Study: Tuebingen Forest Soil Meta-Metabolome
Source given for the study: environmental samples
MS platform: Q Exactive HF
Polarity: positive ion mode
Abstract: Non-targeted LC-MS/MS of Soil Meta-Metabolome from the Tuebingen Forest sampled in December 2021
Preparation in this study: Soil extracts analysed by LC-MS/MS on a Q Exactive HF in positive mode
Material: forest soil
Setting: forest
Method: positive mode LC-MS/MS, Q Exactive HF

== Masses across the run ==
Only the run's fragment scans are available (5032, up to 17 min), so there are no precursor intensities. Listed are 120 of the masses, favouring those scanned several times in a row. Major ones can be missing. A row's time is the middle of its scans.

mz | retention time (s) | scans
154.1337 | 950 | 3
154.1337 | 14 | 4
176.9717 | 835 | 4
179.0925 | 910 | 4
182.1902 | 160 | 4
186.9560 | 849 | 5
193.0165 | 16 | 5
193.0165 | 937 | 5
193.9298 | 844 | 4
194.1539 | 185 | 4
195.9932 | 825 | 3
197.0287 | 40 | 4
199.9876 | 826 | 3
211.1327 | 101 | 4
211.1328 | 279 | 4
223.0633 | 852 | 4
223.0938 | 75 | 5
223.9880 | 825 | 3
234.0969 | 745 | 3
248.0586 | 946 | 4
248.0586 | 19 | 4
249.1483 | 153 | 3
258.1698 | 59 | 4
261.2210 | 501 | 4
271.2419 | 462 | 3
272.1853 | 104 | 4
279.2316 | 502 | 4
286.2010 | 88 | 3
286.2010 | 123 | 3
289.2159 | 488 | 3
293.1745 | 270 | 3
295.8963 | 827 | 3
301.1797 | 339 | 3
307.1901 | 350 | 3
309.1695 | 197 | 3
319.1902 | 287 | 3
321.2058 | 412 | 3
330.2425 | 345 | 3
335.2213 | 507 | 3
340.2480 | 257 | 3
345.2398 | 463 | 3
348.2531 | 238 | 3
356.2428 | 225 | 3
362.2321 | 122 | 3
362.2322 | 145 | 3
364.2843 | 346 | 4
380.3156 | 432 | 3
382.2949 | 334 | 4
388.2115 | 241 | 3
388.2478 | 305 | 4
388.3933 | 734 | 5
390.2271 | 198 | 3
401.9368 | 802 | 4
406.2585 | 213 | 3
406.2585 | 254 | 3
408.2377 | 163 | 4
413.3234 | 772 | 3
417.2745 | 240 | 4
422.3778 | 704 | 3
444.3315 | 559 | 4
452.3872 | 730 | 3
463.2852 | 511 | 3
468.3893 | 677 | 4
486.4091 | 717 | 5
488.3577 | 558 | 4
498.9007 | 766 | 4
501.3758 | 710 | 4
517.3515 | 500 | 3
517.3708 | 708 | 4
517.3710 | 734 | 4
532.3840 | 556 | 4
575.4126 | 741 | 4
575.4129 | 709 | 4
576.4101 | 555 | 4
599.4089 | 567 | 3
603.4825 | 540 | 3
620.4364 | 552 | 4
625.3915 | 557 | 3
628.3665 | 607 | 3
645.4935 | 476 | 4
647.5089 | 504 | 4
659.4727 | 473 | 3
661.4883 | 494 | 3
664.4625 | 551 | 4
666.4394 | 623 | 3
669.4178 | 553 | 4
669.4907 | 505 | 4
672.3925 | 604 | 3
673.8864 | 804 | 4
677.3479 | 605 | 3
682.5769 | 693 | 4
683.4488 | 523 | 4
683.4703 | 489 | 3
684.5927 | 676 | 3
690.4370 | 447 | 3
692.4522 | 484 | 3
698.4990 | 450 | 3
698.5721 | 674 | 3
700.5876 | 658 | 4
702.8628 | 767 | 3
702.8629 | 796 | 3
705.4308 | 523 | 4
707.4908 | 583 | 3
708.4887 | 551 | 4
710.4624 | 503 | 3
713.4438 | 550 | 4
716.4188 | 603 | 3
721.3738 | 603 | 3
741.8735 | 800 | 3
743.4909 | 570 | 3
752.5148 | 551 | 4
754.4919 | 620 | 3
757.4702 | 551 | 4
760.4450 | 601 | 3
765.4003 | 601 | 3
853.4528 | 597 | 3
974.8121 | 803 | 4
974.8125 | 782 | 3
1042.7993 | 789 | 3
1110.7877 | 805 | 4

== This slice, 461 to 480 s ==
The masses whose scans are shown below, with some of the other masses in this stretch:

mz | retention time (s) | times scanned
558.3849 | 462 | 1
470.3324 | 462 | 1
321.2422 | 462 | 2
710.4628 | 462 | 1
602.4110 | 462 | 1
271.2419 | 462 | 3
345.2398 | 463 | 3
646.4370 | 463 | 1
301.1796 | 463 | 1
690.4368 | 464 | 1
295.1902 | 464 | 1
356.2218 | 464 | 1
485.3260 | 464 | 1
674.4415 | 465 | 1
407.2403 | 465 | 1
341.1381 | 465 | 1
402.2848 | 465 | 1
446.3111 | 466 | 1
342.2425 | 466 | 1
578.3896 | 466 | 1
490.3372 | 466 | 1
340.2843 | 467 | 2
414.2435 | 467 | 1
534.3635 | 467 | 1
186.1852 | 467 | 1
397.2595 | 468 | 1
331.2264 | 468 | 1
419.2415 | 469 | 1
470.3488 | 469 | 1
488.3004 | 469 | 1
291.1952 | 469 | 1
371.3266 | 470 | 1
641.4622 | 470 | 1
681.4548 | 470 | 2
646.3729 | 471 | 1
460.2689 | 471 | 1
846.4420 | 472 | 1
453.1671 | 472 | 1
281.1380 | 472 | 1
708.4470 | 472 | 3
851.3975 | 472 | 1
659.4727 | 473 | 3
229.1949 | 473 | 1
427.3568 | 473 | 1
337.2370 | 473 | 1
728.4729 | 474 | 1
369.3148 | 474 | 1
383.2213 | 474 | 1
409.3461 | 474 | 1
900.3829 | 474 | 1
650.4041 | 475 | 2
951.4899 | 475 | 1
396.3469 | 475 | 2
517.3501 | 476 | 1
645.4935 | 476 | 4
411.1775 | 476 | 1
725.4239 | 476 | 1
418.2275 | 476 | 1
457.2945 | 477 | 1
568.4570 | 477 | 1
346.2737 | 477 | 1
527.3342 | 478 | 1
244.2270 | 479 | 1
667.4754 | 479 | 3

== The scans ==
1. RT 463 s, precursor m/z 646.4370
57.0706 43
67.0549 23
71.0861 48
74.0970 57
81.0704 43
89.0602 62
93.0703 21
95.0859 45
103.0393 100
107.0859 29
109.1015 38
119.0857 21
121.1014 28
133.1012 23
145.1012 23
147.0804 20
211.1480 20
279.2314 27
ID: Best ion formula, uncertain: C30H64NO13+. Another ion of the same compound would help confirm this.
Peaks: 57.0706 C4H9+; 67.0549 C5H7+; 71.0861 C5H11+; 81.0704 C6H9+; 89.0602 C4H9O2+; 93.0703 C7H9+; 95.0859 C7H11+; 103.0393 C4H7O3+; 107.0859 C8H11+; 109.1015 C8H13+; 119.0857 C9H11+; 211.1480 C16H19+; 279.2314 C18H31O2+

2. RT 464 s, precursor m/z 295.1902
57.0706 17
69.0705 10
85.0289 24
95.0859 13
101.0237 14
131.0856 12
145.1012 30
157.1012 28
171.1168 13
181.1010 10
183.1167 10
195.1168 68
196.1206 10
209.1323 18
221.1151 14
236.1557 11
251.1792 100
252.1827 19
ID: Ion formula C17H27O4+; adduct and structure open.
Peaks: 57.0706 C4H9+; 69.0705 C5H9+; 85.0289 C4H5O2+; 95.0859 C7H11+; 101.0237 C4H5O3+; 181.1010 C14H13+; 183.1167 C14H15+; 195.1168 C15H15+; 209.1323 C16H17+

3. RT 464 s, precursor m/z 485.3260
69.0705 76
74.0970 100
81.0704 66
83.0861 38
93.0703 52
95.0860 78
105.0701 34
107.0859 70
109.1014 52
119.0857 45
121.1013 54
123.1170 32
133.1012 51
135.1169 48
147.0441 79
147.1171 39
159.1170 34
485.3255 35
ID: Ion formula C30H45O5+; adduct and structure open.
Peaks: 69.0705 C5H9+; 81.0704 C6H9+; 83.0861 C6H11+; 93.0703 C7H9+; 95.0860 C7H11+; 105.0701 C8H9+; 107.0859 C8H11+; 109.1014 C8H13+; 119.0857 C9H11+; 147.0441 C9H7O2+; 485.3255 C30H45O5+ precursor

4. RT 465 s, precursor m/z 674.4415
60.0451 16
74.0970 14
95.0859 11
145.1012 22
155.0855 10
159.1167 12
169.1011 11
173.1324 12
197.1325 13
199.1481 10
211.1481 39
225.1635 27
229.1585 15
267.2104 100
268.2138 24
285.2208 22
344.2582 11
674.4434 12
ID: Low-mass fragments fit 169.1011 C13H13+, 155.0855 C12H11+, 95.0859 C7H11+. Candidate ion formulas, none certain: C42H60NO6+ 0.41.

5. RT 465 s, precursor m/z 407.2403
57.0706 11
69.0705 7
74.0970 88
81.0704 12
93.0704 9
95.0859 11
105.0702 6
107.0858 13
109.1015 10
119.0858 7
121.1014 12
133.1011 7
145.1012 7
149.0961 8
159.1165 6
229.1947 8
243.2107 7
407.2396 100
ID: Best ion formula, uncertain: C21H36NaO6+. Another ion of the same compound would help confirm this.

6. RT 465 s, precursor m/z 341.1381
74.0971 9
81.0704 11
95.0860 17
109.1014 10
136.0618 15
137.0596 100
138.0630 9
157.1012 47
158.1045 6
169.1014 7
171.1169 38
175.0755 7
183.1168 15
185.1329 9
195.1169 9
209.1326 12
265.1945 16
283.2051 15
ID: C20H21O5+; most likely C20H20O5 as [M+H]+. No structure assigned.
Peaks: 81.0704 C6H9+; 95.0860 C7H11+; 109.1014 C8H13+; 137.0596 C8H9O2+; 169.1014 C13H13+; 175.0755 C11H11O2+; 183.1168 C14H15+; 185.1329 C14H17+; 195.1169 C15H15+; 209.1326 C16H17+

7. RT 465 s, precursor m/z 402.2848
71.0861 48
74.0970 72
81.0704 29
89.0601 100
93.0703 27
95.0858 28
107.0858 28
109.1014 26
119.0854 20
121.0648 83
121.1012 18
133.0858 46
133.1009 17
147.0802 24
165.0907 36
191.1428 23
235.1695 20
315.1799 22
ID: Ion formula C21H40NO6+; adduct and structure open.
Peaks: 71.0861 C5H11+; 74.0970 C4H12N+; 81.0704 C6H9+; 93.0703 C7H9+; 95.0858 C7H11+; 107.0858 C8H11+; 109.1014 C8H13+; 119.0854 C9H11+; 121.0648 C8H9O+; 165.0907 C10H13O2+; 191.1428 C13H19O+; 315.1799 C16H27O6+

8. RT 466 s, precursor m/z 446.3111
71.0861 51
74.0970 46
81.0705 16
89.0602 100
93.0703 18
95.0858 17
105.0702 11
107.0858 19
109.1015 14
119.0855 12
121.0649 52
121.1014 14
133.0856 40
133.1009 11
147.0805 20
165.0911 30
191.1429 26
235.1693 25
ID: Best ion formula, uncertain: C23H44NO7+. Another ion of the same compound would help confirm this.
Peaks: 71.0861 C5H11+; 74.0970 C4H12N+; 81.0705 C6H9+; 89.0602 C4H9O2+; 93.0703 C7H9+; 95.0858 C7H11+; 105.0702 C8H9+; 107.0858 C8H11+; 109.1015 C8H13+; 119.0855 C9H11+; 121.0649 C8H9O+; 165.0911 C10H13O2+; 191.1429 C13H19O+; 235.1693 C15H23O2+

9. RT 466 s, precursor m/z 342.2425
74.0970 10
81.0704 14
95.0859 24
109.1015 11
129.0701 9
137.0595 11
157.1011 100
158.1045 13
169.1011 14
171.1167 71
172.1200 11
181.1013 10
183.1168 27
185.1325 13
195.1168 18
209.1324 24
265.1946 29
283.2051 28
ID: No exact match. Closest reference: 7alpha-hydroxydehydroabietinol, CC(C)c1ccc2c(c1)C(O)CC1C(C)(CO)CCCC21C ([M+CH3CN+H]+ 344.2584), shifted by -2.0157 (-H2). (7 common, 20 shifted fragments) Formula C20H28O2, [M+CH3CN+H]+. Treat the relationship as a lead only.
Peaks: 95.0859 C7H11+; 109.1015 C8H13+; 129.0701 C10H9+; 169.1011 C13H13+; 181.1013 C14H13+; 183.1168 C14H15+; 185.1325 C14H17+; 195.1168 C15H15+; 209.1324 C16H17+; 265.1946 C20H25+; 283.2051 C20H27O+

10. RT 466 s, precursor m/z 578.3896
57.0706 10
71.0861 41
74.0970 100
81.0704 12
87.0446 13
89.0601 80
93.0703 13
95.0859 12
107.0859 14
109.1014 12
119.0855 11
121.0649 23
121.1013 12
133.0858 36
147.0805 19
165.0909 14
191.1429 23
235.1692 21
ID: Ion formula C29H56NO10+; adduct and structure open.
Peaks: 57.0706 C4H9+; 71.0861 C5H11+; 81.0704 C6H9+; 87.0446 C4H7O2+; 89.0601 C4H9O2+; 93.0703 C7H9+; 95.0859 C7H11+; 107.0859 C8H11+; 109.1014 C8H13+; 119.0855 C9H11+; 121.0649 C8H9O+; 165.0909 C10H13O2+; 191.1429 C13H19O+; 235.1692 C15H23O2+

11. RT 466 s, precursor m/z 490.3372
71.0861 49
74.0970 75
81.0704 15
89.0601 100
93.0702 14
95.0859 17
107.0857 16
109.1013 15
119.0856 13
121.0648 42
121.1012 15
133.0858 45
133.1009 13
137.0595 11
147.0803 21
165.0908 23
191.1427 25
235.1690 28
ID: Best ion formula, uncertain: C25H48NO8+.
Peaks: 71.0861 C5H11+; 74.0970 C4H12N+; 81.0704 C6H9+; 89.0601 C4H9O2+; 93.0702 C7H9+; 95.0859 C7H11+; 107.0857 C8H11+; 109.1013 C8H13+; 119.0856 C9H11+; 121.0648 C8H9O+; 137.0595 C8H9O2+; 165.0908 C10H13O2+; 191.1427 C13H19O+; 235.1690 C15H23O2+

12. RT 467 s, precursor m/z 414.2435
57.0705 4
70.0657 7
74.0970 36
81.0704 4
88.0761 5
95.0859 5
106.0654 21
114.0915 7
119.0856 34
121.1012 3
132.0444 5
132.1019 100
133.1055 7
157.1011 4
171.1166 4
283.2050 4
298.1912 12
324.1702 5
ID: Low-mass fragments fit 132.1019 C6H14NO2+, 119.0856 C9H11+, 114.0915 C6H12NO+, 106.0654 C7H8N+, 95.0859 C7H11+, 88.0761 C4H10NO+, 74.0970 C4H12N+, 70.0657 C4H8N+. Candidate ion formulas, none certain: C28H32NO2+ 0.10.

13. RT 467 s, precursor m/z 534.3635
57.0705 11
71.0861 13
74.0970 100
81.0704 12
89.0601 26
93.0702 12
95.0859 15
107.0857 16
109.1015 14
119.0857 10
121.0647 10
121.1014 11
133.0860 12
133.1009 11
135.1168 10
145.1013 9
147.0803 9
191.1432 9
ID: Candidate ion formulas, none certain: C27H52NO9+ 0.73. Assuming C27H52NO9+: assigned product ions: 191.1432 C13H19O+, 121.0647 C8H9O+, 119.0857 C9H11+, 109.1015 C8H13+, 107.0857 C8H11+, 95.0859 C7H11+, 93.0702 C7H9+, 89.0601 C4H9O2+, 81.0704 C6H9+, 71.0861 C5H11+, 57.0705 C4H9+.

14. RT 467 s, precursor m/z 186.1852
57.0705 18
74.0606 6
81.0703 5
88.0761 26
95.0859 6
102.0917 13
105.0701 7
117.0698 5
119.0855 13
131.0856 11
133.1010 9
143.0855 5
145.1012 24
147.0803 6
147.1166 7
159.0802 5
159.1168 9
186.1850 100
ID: Ion formula C11H24NO+; adduct and structure open. This scan alone may not settle the call.

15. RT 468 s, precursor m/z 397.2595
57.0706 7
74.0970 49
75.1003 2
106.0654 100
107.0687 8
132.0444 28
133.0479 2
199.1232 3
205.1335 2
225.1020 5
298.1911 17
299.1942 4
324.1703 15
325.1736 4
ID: [M+H]+ of C23H32N4O2; best candidate, uncertain: CCCCNC(=O)Nc1ccc(Cc2ccc(NC(=O)NCCCC)cc2)cc1. Likely class: Benzene and substituted derivatives.
Candidates for C23H32N4O2 [M+H]+, with the chance of each: CCCCNC(=O)Nc1ccc(Cc2ccc(NC(=O)NCCCC)cc2)cc1, p=51%; CC(C)CNC(=O)Nc1ccc(Cc2ccc(NC(=O)NCC(C)C)cc2)cc1, p=13%; something else, p=36%
Peaks: 57.0706 C4H9+; 74.0970 C4H12N+; 106.0654 C7H8N+; 132.0444 C8H6NO+; 225.1020 C14H13N2O+; 298.1911 C18H24N3O+; 324.1703 C19H22N3O2+

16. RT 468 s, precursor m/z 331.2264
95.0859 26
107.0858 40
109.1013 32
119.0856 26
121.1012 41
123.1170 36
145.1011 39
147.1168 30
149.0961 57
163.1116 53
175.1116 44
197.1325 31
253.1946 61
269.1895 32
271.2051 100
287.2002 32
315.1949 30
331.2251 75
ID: Losses from the precursor: C2H4O2 to 271.2051. Low-mass fragments fit 163.1116 C11H15O+, 119.0856 C9H11+, 109.1013 C8H13+, 107.0858 C8H11+, 95.0859 C7H11+.

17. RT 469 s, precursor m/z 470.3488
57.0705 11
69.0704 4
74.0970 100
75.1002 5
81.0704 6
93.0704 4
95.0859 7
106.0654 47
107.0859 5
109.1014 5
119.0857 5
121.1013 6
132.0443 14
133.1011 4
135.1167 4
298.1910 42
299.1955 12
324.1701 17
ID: Low-mass fragments fit 132.0443 C8H6NO+, 109.1014 C8H13+, 107.0859 C8H11+, 106.0654 C7H8N+, 95.0859 C7H11+, 81.0704 C6H9+, 74.0970 C4H12N+.

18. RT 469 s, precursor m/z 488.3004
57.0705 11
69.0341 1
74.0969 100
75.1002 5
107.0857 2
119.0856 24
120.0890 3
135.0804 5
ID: Best ion formula, uncertain: C28H42NO6+. This scan alone may not settle the call.
Peaks: 57.0705 C4H9+; 119.0856 C9H11+; 135.0804 C9H11O+

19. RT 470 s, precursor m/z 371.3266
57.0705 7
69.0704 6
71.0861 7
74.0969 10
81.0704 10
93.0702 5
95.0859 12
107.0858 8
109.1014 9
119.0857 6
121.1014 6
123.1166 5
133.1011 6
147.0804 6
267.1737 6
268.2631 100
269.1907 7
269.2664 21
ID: Level 3: C21H43N2O3 | [M]+ | Myristamidopropyl betaine or isomer | CCCCCCCCCCCCCC(=O)NCCC[N+](C)(C)CC(=O)O Chain isomers are possible.
Peaks: 57.0705 C4H9+; 69.0704 C5H9+; 71.0861 C5H11+; 81.0704 C6H9+; 95.0859 C7H11+; 109.1014 C8H13+; 268.2631 C17H34NO+

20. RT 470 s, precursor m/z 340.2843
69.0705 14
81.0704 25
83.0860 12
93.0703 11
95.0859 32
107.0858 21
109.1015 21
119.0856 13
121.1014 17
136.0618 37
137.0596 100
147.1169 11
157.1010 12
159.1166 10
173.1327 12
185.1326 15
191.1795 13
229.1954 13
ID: C20H38NO3+; most likely C20H34O3 as [M+NH4]+. No structure assigned.
Peaks: 69.0705 C5H9+; 81.0704 C6H9+; 83.0860 C6H11+; 93.0703 C7H9+; 95.0859 C7H11+; 107.0858 C8H11+; 109.1015 C8H13+; 119.0856 C9H11+; 137.0596 C8H9O2+; 185.1326 C14H17+; 191.1795 C14H23+; 229.1954 C17H25+

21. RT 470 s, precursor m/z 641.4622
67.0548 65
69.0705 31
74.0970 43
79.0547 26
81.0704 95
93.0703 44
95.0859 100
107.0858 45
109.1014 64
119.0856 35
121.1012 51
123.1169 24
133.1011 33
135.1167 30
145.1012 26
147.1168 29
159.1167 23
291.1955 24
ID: Low-mass fragments fit 119.0856 C9H11+, 109.1014 C8H13+, 107.0858 C8H11+, 95.0859 C7H11+, 93.0703 C7H9+, 81.0704 C6H9+, 79.0547 C6H7+, 74.0970 C4H12N+.

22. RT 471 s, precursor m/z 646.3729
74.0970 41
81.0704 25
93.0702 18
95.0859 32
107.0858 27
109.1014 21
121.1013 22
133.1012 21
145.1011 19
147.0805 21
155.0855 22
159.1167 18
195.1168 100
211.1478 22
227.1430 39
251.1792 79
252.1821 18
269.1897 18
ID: Candidate ion formulas, none certain: C39H52NO7+ 0.72. Assuming C39H52NO7+: fragment formulas: 269.1897 C19H25O+, 251.1792 C19H23+, 227.1430 C16H19O+, 211.1478 C16H19+, 195.1168 C15H15+, 155.0855 C12H11+, 109.1014 C8H13+, 107.0858 C8H11+, 95.0859 C7H11+, 93.0702 C7H9+, 81.0704 C6H9+, 74.0970 C4H12N+.

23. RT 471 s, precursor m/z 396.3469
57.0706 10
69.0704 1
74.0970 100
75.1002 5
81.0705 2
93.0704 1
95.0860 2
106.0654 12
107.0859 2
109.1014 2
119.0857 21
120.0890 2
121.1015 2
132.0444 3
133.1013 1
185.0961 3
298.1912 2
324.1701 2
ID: Ion formula C24H46NO3+; adduct and structure open.
Peaks: 57.0706 C4H9+; 119.0857 C9H11+

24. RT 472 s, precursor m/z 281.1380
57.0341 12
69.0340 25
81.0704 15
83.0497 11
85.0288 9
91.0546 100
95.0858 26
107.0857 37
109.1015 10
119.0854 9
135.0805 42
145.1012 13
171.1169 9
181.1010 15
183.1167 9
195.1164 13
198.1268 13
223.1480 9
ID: Ion formula C15H21O5+; adduct and structure open.
Peaks: 57.0341 C3H5O+; 69.0340 C4H5O+; 81.0704 C6H9+; 83.0497 C5H7O+; 85.0288 C4H5O2+; 91.0546 C7H7+; 95.0858 C7H11+; 107.0857 C8H11+; 109.1015 C8H13+; 119.0854 C9H11+; 135.0805 C9H11O+; 181.1010 C14H13+; 183.1167 C14H15+

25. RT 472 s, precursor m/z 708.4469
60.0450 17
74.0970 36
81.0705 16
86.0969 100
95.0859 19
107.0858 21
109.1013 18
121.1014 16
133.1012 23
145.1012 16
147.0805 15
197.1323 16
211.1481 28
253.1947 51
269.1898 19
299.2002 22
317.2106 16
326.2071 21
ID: Low-mass fragments fit 109.1013 C8H13+, 107.0858 C8H11+, 95.0859 C7H11+, 86.0969 C5H12N+, 81.0705 C6H9+, 74.0970 C4H12N+. Candidate ion formulas, none certain: C42H62NO8+ 0.49.

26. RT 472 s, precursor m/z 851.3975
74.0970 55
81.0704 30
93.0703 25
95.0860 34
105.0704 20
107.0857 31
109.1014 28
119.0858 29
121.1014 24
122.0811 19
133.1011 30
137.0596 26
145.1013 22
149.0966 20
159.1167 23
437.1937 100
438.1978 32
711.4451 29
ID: Low-mass fragments fit 122.0811 C4H12NO3+, 119.0858 C9H11+, 109.1014 C8H13+, 107.0857 C8H11+, 105.0704 C8H9+, 95.0860 C7H11+, 93.0703 C7H9+, 81.0704 C6H9+.

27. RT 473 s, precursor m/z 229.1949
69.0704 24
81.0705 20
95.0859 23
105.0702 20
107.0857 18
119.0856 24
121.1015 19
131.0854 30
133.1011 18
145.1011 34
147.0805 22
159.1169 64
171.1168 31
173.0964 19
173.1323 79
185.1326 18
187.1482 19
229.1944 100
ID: Ion formula C17H25+; adduct and structure open.
Peaks: 69.0704 C5H9+; 81.0705 C6H9+; 95.0859 C7H11+; 105.0702 C8H9+; 107.0857 C8H11+; 119.0856 C9H11+; 185.1326 C14H17+; 187.1482 C14H19+; 229.1944 C17H25+ precursor

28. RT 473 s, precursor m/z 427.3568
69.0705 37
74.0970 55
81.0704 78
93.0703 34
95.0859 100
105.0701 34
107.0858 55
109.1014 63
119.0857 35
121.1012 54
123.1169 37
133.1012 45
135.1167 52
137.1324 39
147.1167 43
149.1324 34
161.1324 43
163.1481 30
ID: Ion formula C29H47O2+; adduct and structure open.
Peaks: 69.0705 C5H9+; 81.0704 C6H9+; 93.0703 C7H9+; 95.0859 C7H11+; 105.0701 C8H9+; 107.0858 C8H11+; 109.1014 C8H13+; 119.0857 C9H11+; 137.1324 C10H17+; 149.1324 C11H17+; 161.1324 C12H17+; 163.1481 C12H19+

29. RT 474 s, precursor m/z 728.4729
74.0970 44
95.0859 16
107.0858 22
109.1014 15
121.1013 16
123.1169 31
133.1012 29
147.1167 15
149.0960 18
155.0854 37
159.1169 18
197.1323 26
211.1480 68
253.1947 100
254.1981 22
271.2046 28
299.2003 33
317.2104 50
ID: Low-mass fragments fit 155.0854 C12H11+, 109.1014 C8H13+, 107.0858 C8H11+, 95.0859 C7H11+, 74.0970 C4H12N+.

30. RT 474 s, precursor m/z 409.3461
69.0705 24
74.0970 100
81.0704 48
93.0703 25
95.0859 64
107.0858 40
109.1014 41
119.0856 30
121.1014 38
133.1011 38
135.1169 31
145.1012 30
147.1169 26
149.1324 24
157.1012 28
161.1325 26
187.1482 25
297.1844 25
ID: Ion formula C29H45O+; adduct and structure open. Likely class: Steroids and steroid derivatives.
Peaks: 69.0705 C5H9+; 81.0704 C6H9+; 93.0703 C7H9+; 95.0859 C7H11+; 107.0858 C8H11+; 109.1014 C8H13+; 119.0856 C9H11+; 149.1324 C11H17+; 161.1325 C12H17+; 187.1482 C14H19+

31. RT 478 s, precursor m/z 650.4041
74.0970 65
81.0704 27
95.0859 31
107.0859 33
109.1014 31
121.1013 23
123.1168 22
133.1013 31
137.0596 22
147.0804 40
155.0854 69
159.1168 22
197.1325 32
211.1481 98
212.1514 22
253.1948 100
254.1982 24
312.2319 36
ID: Low-mass fragments fit 155.0854 C12H11+, 109.1014 C8H13+, 107.0859 C8H11+, 95.0859 C7H11+, 81.0704 C6H9+. Candidate ion formulas, none certain: C39H56NO7+ 0.46.

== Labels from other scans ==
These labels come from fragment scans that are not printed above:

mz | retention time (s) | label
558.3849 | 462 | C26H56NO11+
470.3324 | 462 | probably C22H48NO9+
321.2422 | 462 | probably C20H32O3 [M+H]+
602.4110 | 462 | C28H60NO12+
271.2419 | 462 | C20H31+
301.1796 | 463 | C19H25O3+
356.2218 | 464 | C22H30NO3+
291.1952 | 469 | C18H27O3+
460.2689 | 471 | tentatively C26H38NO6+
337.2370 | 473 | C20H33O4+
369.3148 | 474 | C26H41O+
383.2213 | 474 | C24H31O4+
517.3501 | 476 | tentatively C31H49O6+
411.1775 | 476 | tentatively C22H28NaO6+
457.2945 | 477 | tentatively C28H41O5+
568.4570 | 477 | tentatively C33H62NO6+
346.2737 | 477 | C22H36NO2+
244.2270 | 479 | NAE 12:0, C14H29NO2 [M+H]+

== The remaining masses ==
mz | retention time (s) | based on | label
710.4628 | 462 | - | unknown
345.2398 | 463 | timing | probably [M+Na]+ of the molecule that gives 340.2843 (C20H34O3)
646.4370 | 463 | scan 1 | tentatively C30H64NO13+
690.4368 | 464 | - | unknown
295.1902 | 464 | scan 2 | C17H27O4+
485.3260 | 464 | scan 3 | C30H45O5+
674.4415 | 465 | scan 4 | unknown
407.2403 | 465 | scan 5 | tentatively C21H36NaO6+
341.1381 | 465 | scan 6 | probably C20H20O5 [M+H]+
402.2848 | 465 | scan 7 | C21H40NO6+
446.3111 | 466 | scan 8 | tentatively C23H44NO7+
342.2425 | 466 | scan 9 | probably C20H28O2 [M+CH3CN+H]+
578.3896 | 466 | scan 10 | C29H56NO10+
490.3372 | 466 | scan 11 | tentatively C25H48NO8+
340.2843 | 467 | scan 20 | probably C20H34O3 [M+NH4]+
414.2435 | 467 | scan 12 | unknown
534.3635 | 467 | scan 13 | unknown
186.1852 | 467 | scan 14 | probably C11H24NO+
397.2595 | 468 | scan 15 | tentatively CCCCNC(=O)Nc1ccc(Cc2ccc(NC(=O)NCCCC)cc2)cc1, C23H32N4O2 [M+H]+, usually a lab contaminant
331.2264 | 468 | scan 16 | unknown
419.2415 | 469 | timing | probably [M+Na]+ of the molecule that gives 397.2595 (tentatively CCCCNC(=O)Nc1ccc(Cc2ccc(NC(=O)NCCCC)cc2)cc1), usually a lab contaminant
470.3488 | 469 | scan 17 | unknown
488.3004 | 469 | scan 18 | tentatively C28H42NO6+
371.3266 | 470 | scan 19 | tentatively Myristamidopropyl betaine or an isomer, C21H43N2O3 [M]+, usually a lab contaminant
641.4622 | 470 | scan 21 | unknown
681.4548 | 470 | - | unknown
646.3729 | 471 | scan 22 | unknown
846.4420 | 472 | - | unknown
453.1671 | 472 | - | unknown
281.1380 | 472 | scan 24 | C15H21O5+
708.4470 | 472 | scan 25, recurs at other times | unknown (perhaps background, or a peak's tail)
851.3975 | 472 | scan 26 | unknown
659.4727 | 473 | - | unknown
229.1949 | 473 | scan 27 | C17H25+
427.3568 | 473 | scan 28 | C29H47O2+
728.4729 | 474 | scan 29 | unknown
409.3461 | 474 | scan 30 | C29H45O+
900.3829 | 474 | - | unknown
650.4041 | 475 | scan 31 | unknown
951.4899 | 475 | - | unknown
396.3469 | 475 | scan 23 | C24H46NO3+
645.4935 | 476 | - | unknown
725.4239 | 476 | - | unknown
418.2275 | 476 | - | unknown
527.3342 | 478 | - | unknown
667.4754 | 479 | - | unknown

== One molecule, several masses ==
- At 467 s, 2 masses probably come from one molecule, C20H34O3: 340.2843 [M+NH4]+ and 345.2398 [M+Na]+.
- At 468 s, 2 masses probably come from one molecule, tentatively CCCCNC(=O)Nc1ccc(Cc2ccc(NC(=O)NCCCC)cc2)cc1 (C23H32N4O2), usually a lab contaminant: 397.2595 [M+H]+ and 419.2415 [M+Na]+.